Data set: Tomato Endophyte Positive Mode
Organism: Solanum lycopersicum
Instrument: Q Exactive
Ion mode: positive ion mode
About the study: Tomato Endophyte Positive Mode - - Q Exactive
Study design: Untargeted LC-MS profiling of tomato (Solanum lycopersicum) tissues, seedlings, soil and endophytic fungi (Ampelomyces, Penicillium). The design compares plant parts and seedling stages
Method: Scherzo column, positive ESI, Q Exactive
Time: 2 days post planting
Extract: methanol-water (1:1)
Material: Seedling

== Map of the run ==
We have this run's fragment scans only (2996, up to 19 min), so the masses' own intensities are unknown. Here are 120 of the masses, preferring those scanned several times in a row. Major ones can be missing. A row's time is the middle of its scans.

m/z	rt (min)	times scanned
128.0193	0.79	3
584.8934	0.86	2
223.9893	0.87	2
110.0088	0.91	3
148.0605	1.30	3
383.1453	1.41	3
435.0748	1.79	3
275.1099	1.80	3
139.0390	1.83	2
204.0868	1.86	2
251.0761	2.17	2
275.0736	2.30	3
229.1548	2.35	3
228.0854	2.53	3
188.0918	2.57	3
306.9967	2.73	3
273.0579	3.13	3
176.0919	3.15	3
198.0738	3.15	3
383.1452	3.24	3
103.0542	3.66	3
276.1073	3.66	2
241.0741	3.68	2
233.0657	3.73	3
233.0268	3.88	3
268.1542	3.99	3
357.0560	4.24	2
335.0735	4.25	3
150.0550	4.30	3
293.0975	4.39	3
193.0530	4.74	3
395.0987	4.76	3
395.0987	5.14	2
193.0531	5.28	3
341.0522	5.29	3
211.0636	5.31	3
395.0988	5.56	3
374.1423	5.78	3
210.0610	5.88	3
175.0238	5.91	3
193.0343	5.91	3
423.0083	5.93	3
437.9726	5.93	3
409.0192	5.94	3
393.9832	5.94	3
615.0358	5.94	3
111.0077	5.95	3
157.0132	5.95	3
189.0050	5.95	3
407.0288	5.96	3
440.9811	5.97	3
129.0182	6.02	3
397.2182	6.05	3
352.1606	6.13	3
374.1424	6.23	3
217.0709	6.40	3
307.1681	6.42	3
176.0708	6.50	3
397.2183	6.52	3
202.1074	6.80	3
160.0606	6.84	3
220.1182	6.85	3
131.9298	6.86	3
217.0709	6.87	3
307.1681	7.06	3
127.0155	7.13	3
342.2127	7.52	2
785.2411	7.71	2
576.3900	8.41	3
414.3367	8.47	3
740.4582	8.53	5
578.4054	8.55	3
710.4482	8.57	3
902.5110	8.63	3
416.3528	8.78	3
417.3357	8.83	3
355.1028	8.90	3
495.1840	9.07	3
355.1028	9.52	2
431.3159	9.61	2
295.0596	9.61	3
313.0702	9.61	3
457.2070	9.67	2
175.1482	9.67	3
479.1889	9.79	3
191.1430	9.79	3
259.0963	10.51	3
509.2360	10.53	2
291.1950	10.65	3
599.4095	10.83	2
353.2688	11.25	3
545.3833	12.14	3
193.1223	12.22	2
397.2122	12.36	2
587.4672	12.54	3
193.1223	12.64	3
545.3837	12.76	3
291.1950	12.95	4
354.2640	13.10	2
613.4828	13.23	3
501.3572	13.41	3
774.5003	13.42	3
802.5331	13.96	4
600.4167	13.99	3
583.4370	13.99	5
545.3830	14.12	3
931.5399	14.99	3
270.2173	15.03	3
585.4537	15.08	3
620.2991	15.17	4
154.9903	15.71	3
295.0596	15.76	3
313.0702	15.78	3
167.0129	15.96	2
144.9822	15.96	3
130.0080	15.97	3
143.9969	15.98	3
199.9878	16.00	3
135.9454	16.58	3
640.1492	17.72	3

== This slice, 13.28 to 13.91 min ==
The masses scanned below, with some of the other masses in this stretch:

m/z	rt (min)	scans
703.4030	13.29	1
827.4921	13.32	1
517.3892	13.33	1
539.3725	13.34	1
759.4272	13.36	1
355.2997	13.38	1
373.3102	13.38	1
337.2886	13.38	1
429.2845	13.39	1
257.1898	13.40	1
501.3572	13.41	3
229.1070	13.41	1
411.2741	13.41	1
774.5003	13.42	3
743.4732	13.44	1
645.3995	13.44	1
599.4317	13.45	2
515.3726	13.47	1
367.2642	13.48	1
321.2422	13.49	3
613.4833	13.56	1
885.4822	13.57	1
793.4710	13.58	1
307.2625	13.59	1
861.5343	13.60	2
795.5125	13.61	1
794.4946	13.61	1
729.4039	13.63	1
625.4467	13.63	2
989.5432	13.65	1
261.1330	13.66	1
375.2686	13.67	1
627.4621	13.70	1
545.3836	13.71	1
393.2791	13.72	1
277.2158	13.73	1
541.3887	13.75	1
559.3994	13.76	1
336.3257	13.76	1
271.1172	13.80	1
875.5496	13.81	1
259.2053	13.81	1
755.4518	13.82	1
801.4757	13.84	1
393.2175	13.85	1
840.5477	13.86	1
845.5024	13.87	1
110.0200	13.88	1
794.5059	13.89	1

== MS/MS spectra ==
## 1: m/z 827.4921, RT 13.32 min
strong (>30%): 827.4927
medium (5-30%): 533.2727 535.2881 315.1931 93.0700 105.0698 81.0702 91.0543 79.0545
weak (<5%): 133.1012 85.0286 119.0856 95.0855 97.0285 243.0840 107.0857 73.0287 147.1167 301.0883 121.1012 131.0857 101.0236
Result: Fragments with one fitting formula: 105.0698 C8H9+, 93.0700 C7H9+, 91.0543 C7H7+, 81.0702 C6H9+, 79.0545 C6H7+.

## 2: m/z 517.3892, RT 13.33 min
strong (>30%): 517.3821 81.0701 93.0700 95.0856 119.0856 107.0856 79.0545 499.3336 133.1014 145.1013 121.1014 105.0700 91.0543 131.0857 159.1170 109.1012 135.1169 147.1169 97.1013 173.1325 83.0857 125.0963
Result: Candidate ion formulas, none certain: C32H53O5+ 0.87. Under C32H53O5+: assigned ions: 119.0856 C9H11+, 107.0856 C8H11+, 95.0856 C7H11+, 93.0700 C7H9+, 81.0701 C6H9+, 79.0545 C6H7+.

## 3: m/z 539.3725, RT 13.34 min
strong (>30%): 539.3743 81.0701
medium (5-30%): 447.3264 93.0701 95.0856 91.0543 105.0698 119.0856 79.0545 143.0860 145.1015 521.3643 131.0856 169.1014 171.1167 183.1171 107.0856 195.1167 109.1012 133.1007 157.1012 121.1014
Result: Assigned ions: 447.3264 C31H43O2+, 93.0701 C7H9+, 81.0701 C6H9+. Composition C34H51O5+; not identified further.

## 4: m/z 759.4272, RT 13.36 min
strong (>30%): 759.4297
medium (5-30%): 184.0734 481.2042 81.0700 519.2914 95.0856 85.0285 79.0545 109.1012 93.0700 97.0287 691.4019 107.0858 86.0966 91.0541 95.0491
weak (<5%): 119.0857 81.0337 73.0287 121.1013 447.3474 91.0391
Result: Fragments with one fitting formula: 109.1012 C8H13+, 95.0856 C7H11+, 85.0285 C4H5O2+, 81.0700 C6H9+, 79.0545 C6H7+.

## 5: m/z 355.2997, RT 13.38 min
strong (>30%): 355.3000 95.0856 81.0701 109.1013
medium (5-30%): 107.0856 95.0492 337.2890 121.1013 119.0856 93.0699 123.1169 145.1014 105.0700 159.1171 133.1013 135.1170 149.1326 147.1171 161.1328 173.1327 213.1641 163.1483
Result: Fragments: 109.1013 C8H13+, 107.0856 C8H11+, 95.0856 C7H11+, 81.0701 C6H9+. Composition C25H39O+; not identified further.

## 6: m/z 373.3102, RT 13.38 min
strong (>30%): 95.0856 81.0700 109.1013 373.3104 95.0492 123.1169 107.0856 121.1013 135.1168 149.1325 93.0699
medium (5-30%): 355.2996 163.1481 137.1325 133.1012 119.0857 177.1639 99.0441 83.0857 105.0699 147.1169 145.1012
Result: Composition C25H41O2+; not identified further.

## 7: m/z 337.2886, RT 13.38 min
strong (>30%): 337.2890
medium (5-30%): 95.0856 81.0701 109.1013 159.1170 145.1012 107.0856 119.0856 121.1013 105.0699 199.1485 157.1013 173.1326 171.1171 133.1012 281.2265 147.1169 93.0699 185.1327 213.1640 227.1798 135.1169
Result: Neutral losses: C4H8 to 281.2265. Fragments: 109.1013 C8H13+, 95.0856 C7H11+, 81.0701 C6H9+. Ion formula probably C25H37+.

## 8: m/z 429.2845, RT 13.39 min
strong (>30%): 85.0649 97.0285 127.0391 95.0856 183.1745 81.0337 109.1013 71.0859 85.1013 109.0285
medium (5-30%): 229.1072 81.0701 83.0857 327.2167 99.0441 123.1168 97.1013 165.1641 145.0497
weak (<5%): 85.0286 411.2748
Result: Fragment formulas: 97.0285 C5H5O2+, 85.0649 C5H9O+. Composition C23H41O7+; not identified further.

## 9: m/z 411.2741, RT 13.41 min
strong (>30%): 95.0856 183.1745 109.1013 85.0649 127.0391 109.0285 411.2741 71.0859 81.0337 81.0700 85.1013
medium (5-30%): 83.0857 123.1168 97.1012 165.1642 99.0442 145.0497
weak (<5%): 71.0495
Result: Assigned product ions: 183.1745 C12H23O+, 127.0391 C6H7O3+, 109.1013 C8H13+, 109.0285 C6H5O2+, 95.0856 C7H11+, 85.0649 C5H9O+. Composition C23H39O6+; not identified further.

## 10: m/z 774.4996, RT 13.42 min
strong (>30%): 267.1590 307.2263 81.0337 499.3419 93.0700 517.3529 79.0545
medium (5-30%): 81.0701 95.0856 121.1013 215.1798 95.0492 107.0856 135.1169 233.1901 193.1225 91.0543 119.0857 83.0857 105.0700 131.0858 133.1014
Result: Fragments with one fitting formula: 95.0856 C7H11+, 93.0700 C7H9+, 81.0701 C6H9+, 81.0337 C5H5O+, 79.0545 C6H7+.

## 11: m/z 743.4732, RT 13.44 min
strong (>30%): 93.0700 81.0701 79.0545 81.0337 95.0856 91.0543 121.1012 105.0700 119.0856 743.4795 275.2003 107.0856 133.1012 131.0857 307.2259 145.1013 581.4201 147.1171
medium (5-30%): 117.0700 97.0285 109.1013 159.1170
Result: Neutral losses: C6H10O5 to 581.4201. Candidate ion formulas, none certain: C43H67O10+ 0.72. If right, neutral C43H66O10, [M+H]+. Under C43H67O10+: fragment formulas: 93.0700 C7H9+, 81.0701 C6H9+.

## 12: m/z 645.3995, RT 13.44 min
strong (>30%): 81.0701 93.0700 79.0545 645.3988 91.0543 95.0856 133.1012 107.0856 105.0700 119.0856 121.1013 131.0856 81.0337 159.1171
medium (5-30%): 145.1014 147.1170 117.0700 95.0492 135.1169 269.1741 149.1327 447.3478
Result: Ion formula probably C37H57O9+. Another ion of the same compound would help confirm this.

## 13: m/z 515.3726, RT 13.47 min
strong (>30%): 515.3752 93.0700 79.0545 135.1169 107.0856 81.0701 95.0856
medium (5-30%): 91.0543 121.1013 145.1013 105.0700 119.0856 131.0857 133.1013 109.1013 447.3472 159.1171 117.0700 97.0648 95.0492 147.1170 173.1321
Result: Assigned ions: 135.1169 C10H15+, 93.0700 C7H9+, 79.0545 C6H7+. Composition C32H51O5+; not identified further.

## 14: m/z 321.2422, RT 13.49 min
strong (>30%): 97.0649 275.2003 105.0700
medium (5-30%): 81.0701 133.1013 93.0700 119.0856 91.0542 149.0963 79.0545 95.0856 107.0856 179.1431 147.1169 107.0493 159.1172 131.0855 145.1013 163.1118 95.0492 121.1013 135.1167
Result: Neutral losses: C2H6O to 275.2003. Assigned ions: 275.2003 C18H27O2+, 133.1013 C10H13+, 105.0700 C8H9+, 97.0649 C6H9O+, 93.0700 C7H9+, 81.0701 C6H9+. Tentatively the lipid FA 18:4;O ethyl ester (C20H32O3, [M+H]+).

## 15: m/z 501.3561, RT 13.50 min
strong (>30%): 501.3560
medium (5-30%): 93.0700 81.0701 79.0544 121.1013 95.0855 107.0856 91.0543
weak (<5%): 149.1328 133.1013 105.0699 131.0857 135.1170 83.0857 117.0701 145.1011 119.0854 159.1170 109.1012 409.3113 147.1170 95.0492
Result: Assigned product ions: 93.0700 C7H9+, 81.0701 C6H9+. Ion formula probably C31H49O5+.

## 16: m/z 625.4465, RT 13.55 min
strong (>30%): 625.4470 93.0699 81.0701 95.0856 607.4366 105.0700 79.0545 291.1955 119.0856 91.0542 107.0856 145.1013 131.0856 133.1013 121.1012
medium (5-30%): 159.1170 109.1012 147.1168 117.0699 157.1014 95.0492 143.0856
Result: Ion formula probably C39H61O6+. Another ion of the same compound would help confirm this.

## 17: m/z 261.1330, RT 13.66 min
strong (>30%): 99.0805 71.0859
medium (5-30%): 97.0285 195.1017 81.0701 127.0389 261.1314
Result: Fragments: 195.1017 C11H15O3+, 127.0389 C6H7O3+, 99.0805 C6H11O+, 97.0285 C5H5O2+, 81.0701 C6H9+, 71.0859 C5H11+. Composition C12H21O6+; not identified further.

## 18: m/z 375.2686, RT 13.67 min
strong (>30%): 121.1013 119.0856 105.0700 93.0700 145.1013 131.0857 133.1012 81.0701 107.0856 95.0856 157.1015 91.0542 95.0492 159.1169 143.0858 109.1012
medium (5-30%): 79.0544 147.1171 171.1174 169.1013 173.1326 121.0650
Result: Peaks explained: 145.1013 C11H13+, 131.0857 C10H11+, 121.1013 C9H13+, 119.0856 C9H11+, 105.0700 C8H9+, 93.0700 C7H9+. Ion formula probably C27H35O+.
Chance of each structure: 3-hydroxy-10'-apo-alpha-carotenal, CC(C=CC=O)=CC=CC=C(C)C=CC=C(C)C=CC1C(C)=CC(O)CC1(C)C as [M+H-H2O]+: 13%; CC(C=CC=O)=CC=CC=C(C)C=CC=C(C)C=CC1C(C)=CC=CC1(C)C as [M+H]+ (in silico): 9%; none of these: 78%

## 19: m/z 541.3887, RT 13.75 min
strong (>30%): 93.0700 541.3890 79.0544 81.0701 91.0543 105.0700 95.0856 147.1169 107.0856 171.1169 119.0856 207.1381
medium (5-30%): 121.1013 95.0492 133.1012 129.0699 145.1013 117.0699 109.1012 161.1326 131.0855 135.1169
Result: Assigned ions: 93.0700 C7H9+, 91.0543 C7H7+, 81.0701 C6H9+, 79.0544 C6H7+. Composition C34H53O5+; not identified further.

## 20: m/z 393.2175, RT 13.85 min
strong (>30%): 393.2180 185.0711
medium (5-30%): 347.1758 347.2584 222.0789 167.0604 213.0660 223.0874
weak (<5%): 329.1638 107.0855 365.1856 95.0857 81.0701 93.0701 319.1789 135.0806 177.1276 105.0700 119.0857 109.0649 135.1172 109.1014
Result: Assigned product ions: 347.1758 C22H23N2O2+, 185.0711 C11H9N2O+, 167.0604 C11H7N2+. Level 4: C24H28N2O3 | [M+H]+.

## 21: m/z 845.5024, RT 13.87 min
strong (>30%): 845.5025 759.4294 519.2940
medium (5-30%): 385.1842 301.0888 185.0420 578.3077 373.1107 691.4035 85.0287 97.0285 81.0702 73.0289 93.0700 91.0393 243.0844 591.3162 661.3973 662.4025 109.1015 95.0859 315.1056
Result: Fragments with one fitting formula: 97.0285 C5H5O2+, 93.0700 C7H9+, 85.0287 C4H5O2+, 81.0702 C6H9+, 73.0289 C3H5O2+.

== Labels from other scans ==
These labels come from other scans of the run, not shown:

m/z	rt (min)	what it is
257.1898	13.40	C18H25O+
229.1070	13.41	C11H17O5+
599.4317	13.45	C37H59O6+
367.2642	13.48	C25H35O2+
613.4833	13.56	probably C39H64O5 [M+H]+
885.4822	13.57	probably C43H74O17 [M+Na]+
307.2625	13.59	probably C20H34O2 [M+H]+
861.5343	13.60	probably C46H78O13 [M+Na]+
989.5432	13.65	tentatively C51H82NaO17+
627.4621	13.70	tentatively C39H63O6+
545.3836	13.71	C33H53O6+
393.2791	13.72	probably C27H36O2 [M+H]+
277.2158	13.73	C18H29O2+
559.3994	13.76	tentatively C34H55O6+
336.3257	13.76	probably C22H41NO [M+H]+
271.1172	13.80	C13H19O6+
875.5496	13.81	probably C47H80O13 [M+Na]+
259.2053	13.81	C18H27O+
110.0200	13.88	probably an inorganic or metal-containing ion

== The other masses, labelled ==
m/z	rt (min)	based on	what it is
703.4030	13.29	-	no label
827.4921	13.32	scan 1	no label
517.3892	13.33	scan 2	no label
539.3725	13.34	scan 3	C34H51O5+
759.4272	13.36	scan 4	no label
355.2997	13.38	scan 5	C25H39O+
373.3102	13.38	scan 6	C25H41O2+
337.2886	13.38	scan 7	tentatively C25H37+
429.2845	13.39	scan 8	C23H41O7+
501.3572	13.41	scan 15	tentatively C31H49O5+
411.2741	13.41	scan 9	C23H39O6+
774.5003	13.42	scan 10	no label
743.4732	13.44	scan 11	no label
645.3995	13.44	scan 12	tentatively C37H57O9+
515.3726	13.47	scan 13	C32H51O5+
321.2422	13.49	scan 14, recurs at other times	tentatively FA 18:4;O ethyl ester, C20H32O3 [M+H]+ (perhaps background, or a peak's tail)
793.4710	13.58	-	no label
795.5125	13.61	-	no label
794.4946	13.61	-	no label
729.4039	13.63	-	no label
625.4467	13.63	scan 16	tentatively C39H61O6+
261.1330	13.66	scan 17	C12H21O6+
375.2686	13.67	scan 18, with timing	probably [M+H-H2O]+ of the molecule that gives 393.2791 (C27H36O2)
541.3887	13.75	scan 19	C34H53O5+
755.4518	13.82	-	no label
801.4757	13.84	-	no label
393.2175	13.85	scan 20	probably C24H28N2O3 [M+H]+
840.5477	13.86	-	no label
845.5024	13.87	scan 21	no label
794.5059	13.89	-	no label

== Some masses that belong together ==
- At 13.72 min, 2 masses probably come from one molecule, C27H36O2: 393.2791 [M+H]+ and 375.2686 [M+H-H2O]+.